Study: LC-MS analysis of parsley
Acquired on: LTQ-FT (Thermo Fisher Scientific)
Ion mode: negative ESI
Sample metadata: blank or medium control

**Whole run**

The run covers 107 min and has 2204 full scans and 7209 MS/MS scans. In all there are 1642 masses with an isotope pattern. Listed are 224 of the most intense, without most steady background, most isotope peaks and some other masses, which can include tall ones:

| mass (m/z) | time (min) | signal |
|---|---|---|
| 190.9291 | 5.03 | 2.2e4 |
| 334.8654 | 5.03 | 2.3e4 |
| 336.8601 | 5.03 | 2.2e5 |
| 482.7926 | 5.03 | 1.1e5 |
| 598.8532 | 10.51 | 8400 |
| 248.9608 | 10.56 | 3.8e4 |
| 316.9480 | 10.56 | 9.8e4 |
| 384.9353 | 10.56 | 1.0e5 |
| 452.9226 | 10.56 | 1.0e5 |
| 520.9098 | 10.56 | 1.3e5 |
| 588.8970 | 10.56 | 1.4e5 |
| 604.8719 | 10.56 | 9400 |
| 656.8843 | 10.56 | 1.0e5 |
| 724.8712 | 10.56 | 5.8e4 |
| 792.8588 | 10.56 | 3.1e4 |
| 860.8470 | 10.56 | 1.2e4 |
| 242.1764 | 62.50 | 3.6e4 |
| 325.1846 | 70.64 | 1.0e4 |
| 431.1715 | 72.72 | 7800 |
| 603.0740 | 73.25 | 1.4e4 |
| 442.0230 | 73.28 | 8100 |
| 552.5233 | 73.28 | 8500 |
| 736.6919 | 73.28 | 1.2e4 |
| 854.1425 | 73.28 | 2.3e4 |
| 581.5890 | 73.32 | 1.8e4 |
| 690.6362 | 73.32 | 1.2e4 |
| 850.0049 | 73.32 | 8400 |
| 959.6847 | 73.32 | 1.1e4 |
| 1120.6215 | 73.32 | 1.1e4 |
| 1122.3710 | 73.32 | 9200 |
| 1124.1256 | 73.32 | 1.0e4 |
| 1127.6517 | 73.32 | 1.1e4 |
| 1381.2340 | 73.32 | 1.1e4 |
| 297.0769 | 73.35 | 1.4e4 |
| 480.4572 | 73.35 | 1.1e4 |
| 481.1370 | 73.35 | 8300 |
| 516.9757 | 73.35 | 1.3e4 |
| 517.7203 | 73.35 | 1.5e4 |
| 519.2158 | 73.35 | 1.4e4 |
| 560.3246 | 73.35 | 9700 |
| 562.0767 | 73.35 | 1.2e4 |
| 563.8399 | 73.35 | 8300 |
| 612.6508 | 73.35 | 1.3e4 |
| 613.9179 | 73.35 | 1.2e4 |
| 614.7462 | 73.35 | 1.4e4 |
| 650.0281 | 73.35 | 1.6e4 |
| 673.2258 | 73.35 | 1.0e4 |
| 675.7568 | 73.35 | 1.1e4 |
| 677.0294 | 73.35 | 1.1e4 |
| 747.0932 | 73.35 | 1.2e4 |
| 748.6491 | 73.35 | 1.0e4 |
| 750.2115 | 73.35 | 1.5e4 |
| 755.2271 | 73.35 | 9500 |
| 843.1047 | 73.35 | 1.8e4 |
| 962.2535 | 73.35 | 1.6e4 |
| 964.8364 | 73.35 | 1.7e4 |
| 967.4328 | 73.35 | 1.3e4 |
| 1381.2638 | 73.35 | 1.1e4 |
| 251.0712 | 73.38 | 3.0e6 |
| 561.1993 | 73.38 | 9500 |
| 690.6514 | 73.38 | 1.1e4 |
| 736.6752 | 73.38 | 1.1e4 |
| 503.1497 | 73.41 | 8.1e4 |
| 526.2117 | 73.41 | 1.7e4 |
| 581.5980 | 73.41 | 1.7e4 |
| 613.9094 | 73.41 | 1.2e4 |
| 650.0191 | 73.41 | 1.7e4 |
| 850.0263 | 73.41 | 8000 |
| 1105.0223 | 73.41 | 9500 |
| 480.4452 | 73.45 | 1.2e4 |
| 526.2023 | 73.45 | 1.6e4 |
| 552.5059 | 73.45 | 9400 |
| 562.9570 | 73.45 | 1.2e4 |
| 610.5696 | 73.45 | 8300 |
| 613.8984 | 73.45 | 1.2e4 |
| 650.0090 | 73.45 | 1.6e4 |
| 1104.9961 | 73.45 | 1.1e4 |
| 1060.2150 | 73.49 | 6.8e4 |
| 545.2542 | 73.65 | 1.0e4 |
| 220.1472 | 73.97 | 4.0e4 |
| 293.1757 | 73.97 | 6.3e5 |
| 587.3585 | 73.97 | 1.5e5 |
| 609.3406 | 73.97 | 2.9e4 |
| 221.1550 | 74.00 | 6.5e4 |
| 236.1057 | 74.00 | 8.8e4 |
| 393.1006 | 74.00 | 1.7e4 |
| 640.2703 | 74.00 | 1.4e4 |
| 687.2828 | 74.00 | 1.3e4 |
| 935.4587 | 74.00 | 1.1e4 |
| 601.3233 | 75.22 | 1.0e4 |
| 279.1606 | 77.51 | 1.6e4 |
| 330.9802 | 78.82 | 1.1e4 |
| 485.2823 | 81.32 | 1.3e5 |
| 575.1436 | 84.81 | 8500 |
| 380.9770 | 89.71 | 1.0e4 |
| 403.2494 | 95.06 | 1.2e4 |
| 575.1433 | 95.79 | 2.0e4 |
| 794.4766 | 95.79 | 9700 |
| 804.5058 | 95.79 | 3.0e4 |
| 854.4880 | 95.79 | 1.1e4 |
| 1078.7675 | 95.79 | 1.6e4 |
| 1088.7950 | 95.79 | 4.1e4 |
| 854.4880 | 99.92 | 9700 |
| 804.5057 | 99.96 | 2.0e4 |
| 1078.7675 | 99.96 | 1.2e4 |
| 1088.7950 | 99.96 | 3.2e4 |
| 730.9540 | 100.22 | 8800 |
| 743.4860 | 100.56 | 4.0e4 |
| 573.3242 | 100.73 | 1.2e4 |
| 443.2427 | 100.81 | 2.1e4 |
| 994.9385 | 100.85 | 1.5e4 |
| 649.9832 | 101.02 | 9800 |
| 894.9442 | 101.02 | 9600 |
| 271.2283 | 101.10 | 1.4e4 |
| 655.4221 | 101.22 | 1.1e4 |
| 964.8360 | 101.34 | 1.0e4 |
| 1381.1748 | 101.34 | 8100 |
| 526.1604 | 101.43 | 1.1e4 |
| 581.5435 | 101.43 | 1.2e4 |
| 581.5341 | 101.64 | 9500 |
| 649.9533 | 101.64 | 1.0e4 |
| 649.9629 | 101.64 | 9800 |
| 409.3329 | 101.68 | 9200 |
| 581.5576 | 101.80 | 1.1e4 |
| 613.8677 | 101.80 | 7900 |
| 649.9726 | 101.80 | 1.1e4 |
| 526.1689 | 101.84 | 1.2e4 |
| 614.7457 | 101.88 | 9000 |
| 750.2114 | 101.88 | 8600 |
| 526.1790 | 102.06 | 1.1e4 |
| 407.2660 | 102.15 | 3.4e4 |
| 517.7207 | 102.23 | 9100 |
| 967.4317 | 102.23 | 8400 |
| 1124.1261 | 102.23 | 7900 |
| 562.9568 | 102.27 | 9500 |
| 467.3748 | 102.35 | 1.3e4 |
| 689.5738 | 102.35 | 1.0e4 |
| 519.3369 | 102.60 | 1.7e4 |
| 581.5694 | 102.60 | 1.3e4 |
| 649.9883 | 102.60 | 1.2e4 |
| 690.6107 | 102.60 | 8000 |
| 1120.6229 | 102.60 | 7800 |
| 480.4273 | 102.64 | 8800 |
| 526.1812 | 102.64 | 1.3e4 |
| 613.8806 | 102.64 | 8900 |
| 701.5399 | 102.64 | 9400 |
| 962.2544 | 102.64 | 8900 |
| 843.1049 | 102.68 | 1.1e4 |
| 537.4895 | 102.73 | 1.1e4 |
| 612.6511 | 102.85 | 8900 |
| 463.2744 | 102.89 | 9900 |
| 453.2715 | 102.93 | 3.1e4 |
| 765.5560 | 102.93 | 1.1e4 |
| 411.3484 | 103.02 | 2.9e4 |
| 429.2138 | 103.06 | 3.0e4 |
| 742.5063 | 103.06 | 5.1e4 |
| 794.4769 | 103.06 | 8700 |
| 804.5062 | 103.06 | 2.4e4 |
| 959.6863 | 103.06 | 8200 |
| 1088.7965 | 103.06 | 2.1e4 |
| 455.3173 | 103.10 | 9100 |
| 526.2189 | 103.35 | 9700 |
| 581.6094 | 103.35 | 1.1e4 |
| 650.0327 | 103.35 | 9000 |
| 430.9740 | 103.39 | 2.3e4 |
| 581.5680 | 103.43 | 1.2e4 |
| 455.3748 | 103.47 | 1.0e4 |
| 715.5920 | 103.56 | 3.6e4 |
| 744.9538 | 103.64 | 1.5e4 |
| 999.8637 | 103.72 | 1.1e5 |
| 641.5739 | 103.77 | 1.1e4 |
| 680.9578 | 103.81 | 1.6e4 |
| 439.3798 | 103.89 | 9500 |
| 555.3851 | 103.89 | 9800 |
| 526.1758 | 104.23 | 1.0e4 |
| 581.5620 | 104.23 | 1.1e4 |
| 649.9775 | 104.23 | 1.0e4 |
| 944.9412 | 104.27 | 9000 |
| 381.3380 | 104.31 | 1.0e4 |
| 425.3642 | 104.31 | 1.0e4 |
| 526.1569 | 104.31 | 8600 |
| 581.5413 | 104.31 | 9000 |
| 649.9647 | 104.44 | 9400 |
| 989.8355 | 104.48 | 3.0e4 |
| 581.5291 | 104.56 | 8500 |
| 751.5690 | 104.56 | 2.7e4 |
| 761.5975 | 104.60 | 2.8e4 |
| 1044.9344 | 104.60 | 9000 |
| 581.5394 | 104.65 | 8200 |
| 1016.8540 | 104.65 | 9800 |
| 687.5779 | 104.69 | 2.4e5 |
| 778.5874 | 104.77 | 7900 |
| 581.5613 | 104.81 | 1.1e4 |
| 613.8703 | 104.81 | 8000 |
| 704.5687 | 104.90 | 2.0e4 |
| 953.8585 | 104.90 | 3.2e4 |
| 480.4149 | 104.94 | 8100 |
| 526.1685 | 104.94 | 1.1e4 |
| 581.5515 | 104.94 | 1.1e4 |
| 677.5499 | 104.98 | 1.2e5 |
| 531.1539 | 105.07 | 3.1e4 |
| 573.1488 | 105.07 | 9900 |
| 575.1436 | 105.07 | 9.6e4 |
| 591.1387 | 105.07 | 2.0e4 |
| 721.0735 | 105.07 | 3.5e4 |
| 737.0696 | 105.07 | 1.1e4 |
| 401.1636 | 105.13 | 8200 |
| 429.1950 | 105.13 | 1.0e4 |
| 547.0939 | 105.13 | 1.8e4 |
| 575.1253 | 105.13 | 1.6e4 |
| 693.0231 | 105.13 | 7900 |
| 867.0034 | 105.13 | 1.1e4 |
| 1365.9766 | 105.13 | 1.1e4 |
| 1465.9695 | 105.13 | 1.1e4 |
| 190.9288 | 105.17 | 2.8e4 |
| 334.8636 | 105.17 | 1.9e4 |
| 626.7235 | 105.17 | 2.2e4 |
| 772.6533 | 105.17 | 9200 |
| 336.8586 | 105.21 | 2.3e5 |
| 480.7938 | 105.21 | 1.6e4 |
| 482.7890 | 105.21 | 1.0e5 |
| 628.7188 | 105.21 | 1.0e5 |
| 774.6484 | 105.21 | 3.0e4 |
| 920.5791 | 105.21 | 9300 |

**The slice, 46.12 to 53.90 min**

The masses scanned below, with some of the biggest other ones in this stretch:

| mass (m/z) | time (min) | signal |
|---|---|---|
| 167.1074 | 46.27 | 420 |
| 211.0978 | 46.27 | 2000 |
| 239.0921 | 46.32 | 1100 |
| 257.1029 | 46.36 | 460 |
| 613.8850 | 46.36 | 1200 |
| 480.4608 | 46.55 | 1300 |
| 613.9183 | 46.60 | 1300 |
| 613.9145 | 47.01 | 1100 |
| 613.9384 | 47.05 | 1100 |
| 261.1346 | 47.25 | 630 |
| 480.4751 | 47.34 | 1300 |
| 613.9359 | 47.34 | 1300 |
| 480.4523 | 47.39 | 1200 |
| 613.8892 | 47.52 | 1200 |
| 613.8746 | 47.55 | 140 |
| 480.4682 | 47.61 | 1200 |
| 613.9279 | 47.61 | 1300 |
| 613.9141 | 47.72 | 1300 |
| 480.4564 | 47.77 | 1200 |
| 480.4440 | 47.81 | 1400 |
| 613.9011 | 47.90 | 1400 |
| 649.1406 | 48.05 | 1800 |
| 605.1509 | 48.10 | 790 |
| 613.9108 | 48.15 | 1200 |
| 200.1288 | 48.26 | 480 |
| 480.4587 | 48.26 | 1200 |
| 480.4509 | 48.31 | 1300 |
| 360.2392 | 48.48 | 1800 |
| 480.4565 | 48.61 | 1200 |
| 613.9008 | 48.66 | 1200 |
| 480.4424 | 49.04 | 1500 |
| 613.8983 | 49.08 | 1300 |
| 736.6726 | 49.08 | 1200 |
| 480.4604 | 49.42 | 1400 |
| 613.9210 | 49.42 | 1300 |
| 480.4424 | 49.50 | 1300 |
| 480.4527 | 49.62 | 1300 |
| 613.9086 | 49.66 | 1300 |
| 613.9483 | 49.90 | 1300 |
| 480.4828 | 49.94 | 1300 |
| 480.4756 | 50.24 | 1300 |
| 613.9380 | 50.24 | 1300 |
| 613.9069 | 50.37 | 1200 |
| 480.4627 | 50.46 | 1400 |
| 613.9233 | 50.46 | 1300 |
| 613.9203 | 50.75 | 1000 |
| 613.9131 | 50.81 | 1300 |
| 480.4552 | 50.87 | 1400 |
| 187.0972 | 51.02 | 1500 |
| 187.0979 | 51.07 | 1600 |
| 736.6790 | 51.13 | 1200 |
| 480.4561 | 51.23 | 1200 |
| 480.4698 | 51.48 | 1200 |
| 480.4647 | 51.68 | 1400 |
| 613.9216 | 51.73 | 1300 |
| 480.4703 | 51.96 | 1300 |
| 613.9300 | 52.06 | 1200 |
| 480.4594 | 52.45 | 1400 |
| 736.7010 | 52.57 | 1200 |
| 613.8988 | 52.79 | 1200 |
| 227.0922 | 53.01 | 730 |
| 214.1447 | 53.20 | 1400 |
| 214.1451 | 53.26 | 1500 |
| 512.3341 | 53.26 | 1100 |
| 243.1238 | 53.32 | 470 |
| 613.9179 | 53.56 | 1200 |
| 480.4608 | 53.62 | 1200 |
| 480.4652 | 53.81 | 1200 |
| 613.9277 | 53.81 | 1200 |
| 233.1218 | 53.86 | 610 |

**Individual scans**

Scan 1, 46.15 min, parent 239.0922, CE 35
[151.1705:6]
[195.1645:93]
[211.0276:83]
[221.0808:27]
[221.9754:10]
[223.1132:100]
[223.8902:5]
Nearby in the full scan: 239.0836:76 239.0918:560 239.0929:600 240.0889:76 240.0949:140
Best ion formula, uncertain: C12H15O5-. Some main peaks are unassigned, so the spectrum may be mixed. The spectrum may be mixed.

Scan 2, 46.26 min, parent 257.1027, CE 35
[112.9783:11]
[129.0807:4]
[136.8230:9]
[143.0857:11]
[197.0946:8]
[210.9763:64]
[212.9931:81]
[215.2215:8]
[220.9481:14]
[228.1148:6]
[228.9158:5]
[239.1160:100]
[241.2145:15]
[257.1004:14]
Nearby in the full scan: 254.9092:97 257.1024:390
Best ion formula, uncertain: C12H17O6-. Another ion of the same compound would help confirm this. Some main peaks are unassigned, so the spectrum may be mixed.

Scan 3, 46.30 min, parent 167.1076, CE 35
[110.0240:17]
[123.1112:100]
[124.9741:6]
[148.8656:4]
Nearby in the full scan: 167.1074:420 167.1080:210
Best ion formula, uncertain: C10H15O2-. Some main peaks are unassigned, so the spectrum may be mixed.

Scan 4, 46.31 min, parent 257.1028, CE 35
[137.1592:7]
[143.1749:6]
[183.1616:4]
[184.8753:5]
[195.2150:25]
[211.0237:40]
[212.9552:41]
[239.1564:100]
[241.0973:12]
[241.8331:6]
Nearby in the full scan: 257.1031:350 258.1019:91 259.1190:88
Best ion formula, uncertain: C12H17O6-. Another ion of the same compound would help confirm this. Some main peaks are unassigned, so the spectrum may be mixed.

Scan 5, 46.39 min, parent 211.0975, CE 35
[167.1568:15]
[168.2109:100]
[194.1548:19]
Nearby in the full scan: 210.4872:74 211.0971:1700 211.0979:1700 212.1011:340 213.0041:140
Best ion formula, uncertain: C11H15O4-. Some main peaks are unassigned, so the spectrum may be mixed. The spectrum may be mixed.

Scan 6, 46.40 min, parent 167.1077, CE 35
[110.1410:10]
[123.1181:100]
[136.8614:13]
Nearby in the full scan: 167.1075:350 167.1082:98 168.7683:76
Likely formula C10H16O2 ([M-H]-, ion C10H15O2-). Estimated probability 0.88.
Fragment ions: 123.1181 C9H15-

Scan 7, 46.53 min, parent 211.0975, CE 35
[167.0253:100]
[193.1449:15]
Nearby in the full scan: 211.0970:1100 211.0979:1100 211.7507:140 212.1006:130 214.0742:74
Best ion formula, uncertain: C11H15O4-. Some main peaks are unassigned, so the spectrum may be mixed. The spectrum may be mixed.

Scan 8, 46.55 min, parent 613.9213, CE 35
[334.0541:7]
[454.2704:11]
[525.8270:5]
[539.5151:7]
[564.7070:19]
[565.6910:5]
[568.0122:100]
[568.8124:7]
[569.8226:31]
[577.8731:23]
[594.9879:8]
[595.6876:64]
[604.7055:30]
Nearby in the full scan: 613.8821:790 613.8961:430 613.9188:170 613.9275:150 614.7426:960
Reads as inorganic or metal-containing ion. Estimated probability 0.65. The spectrum may be mixed.

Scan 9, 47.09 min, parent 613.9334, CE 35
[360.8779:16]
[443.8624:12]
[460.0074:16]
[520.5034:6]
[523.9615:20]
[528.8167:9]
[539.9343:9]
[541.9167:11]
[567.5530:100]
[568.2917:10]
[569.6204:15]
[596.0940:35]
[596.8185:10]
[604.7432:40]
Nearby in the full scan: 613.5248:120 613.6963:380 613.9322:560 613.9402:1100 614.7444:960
Reads as inorganic or metal-containing ion. Estimated probability 0.65. The spectrum may be mixed.

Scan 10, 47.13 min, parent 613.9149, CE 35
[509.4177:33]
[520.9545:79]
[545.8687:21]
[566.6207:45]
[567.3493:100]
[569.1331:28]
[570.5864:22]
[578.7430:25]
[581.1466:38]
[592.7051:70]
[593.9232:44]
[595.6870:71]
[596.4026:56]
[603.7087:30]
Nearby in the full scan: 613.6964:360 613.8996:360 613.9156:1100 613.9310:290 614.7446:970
Reads as inorganic or metal-containing ion. Estimated probability 0.65. The spectrum may be mixed.

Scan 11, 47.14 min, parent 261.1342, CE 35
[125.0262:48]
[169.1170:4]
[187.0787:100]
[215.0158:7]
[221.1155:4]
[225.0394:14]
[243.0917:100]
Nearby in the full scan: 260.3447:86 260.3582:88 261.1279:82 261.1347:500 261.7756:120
Best ion formula, uncertain: C12H21O6-. A better scan would help confirm this. Some main peaks are unassigned, so the spectrum may be mixed.

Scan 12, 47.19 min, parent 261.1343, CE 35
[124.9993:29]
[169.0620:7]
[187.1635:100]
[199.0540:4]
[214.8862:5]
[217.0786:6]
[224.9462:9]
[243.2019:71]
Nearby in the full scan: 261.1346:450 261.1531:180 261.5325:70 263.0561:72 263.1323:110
Best ion formula, uncertain: C12H21O6-. Some main peaks are unassigned, so the spectrum may be mixed.

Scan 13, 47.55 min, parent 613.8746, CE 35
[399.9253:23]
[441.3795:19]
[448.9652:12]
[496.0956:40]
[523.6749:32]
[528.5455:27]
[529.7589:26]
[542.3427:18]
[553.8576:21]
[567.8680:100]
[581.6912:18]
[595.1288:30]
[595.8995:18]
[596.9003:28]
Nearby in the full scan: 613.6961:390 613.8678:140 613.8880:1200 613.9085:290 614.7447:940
Reads as inorganic or metal-containing ion. Estimated probability 0.65.

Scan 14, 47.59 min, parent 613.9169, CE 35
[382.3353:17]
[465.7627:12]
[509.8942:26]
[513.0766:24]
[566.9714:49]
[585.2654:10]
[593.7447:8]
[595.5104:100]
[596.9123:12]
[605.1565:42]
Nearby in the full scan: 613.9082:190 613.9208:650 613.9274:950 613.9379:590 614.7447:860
Reads as inorganic or metal-containing ion. Estimated probability 0.65. The spectrum may be mixed.

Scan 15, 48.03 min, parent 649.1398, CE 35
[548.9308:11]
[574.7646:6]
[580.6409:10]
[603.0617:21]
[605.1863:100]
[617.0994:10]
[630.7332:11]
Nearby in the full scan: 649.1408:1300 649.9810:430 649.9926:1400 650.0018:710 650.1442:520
Best ion formula, uncertain: C29H29O17-. Another ion of the same compound would help confirm this. Some main peaks are unassigned, so the spectrum may be mixed.

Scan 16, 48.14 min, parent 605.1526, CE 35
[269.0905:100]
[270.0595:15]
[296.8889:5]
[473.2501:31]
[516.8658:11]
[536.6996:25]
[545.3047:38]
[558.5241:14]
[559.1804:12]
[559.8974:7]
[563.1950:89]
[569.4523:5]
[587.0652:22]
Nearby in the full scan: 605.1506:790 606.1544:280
Best ion formula, uncertain: C28H29O15-. A better scan would help confirm this. Some main peaks are unassigned, so the spectrum may be mixed.

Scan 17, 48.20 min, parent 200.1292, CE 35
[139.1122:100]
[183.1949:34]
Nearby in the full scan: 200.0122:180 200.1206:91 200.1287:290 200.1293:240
Ion formula C10H18NO3-; adduct and structure open. Estimated probability 0.95.
Fragment ions: 139.1122 C9H15O-

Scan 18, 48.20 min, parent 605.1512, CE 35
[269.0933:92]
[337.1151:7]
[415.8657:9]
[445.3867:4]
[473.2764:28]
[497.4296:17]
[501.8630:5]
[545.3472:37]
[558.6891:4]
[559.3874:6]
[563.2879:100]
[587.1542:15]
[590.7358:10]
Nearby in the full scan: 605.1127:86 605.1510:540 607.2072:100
Best ion formula, uncertain: C28H29O15-. A better scan would help confirm this. Some main peaks are unassigned, so the spectrum may be mixed.

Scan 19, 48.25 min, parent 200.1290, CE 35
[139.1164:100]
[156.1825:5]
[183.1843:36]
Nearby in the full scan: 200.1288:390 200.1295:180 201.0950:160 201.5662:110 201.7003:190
Best ion formula, uncertain: C10H18NO3-. Some main peaks are unassigned, so the spectrum may be mixed.

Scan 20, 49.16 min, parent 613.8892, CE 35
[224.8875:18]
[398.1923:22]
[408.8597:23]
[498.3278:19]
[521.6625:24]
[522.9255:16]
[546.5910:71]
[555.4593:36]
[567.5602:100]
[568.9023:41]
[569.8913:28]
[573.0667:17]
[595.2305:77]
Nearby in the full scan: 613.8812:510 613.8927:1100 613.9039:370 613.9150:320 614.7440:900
Reads as inorganic or metal-containing ion. Estimated probability 0.65. The spectrum may be mixed.

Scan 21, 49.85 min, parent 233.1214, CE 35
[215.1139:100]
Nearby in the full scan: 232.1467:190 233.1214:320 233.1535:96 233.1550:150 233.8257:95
Best ion formula, uncertain: C11H21O3S-. The spectrum may be mixed.

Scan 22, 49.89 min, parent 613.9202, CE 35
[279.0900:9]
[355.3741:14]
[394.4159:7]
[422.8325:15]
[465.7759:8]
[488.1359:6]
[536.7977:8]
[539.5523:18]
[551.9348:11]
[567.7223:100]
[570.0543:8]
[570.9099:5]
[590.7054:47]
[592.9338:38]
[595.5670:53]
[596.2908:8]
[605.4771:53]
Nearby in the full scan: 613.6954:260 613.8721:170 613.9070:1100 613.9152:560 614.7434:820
Reads as inorganic or metal-containing ion. Estimated probability 0.65. The spectrum may be mixed.

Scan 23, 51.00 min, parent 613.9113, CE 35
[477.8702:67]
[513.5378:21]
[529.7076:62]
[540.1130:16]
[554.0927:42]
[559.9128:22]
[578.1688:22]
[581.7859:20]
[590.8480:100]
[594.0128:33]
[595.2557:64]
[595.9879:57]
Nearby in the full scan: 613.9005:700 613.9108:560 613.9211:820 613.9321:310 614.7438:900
Reads as inorganic or metal-containing ion. Estimated probability 0.65. The spectrum may be mixed.

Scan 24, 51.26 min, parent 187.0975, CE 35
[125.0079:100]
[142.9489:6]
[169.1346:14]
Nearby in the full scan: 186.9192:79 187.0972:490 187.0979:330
Ion formula C9H15O4-; adduct and structure open. Some main peaks are unassigned, so the spectrum may be mixed.

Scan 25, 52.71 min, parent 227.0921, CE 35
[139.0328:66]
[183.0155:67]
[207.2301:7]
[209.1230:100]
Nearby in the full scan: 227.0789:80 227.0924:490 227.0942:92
Best ion formula, uncertain: C11H15O5-. Some main peaks are unassigned, so the spectrum may be mixed.

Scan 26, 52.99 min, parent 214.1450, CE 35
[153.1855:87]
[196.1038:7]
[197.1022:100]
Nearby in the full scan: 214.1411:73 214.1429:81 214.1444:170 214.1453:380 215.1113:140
Best ion formula, uncertain: C11H20NO3-. Some main peaks are unassigned, so the spectrum may be mixed. The spectrum may be mixed.

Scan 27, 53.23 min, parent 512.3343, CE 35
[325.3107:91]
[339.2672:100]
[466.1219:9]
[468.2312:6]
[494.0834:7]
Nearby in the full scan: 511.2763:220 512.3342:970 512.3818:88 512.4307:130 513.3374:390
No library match. Ranked ion formulas (unconfirmed): C24H51NO8P- 0.64. If C24H51NO8P-: assigned ions: 339.2672 C17H40O4P-, 325.3107 C21H41O2-.

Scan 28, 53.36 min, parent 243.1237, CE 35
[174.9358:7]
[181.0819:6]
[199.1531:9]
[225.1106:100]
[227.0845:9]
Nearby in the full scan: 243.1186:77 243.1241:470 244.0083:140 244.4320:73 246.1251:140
Best ion formula, uncertain: C12H19O5-.

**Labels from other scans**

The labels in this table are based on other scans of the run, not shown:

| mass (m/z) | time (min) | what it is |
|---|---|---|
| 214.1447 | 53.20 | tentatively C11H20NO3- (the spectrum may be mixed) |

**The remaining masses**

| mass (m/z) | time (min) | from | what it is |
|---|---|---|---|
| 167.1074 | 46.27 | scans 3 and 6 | probably C10H16O2 [M-H]- |
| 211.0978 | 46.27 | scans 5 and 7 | tentatively C11H15O4- (the spectrum may be mixed) |
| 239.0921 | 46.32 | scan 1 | tentatively C12H15O5- (the spectrum may be mixed) |
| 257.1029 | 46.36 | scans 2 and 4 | tentatively C12H17O6- (the spectrum may be mixed) |
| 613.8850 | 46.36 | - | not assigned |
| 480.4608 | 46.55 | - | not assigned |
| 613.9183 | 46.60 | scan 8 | probably an inorganic or metal-containing ion |
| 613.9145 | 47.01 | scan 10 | probably an inorganic or metal-containing ion |
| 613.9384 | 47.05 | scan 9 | probably an inorganic or metal-containing ion |
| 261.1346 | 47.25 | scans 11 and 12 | tentatively C12H21O6- (the spectrum may be mixed) |
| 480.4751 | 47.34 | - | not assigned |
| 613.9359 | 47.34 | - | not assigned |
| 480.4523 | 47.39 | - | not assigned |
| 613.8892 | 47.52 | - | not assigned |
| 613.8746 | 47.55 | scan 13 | probably an inorganic or metal-containing ion |
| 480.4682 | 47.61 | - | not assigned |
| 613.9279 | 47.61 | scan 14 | probably an inorganic or metal-containing ion |
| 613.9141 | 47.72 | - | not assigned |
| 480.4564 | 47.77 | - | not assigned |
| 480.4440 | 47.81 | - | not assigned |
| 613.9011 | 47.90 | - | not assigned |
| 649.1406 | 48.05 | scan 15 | tentatively C29H29O17- (the spectrum may be mixed) |
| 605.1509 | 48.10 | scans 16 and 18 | tentatively C28H29O15- (the spectrum may be mixed) |
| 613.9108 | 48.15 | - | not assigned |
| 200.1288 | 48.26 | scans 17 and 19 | C10H18NO3- |
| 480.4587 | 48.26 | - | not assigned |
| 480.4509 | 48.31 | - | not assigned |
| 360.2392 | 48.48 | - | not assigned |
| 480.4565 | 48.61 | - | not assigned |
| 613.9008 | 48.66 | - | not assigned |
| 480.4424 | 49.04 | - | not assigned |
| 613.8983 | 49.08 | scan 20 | probably an inorganic or metal-containing ion |
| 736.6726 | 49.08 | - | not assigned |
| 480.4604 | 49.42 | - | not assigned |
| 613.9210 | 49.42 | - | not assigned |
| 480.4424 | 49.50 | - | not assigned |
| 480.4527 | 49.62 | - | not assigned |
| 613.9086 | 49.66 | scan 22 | probably an inorganic or metal-containing ion |
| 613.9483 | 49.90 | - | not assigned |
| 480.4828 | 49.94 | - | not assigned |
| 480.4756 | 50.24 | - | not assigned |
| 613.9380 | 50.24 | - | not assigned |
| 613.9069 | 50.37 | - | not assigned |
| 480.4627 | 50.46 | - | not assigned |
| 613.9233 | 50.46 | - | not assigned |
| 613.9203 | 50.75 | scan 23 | probably an inorganic or metal-containing ion |
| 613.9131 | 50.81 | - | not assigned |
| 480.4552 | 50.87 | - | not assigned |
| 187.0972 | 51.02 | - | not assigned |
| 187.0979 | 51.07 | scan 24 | probably C9H15O4- (the spectrum may be mixed) |
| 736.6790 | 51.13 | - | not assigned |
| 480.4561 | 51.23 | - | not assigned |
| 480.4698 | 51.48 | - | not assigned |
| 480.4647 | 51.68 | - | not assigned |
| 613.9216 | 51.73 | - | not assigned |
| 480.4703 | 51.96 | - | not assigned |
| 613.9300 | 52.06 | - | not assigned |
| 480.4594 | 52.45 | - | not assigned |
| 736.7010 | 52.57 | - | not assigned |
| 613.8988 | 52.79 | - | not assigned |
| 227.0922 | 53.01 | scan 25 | tentatively C11H15O5- (the spectrum may be mixed) |
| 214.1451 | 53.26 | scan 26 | tentatively C11H20NO3- (the spectrum may be mixed) |
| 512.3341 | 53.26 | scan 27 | not assigned |
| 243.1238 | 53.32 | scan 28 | tentatively C12H19O5- |
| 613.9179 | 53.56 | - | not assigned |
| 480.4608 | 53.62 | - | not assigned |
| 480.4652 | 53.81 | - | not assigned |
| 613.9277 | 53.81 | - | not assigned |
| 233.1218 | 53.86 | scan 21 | tentatively C11H21O3S- (the spectrum may be mixed) |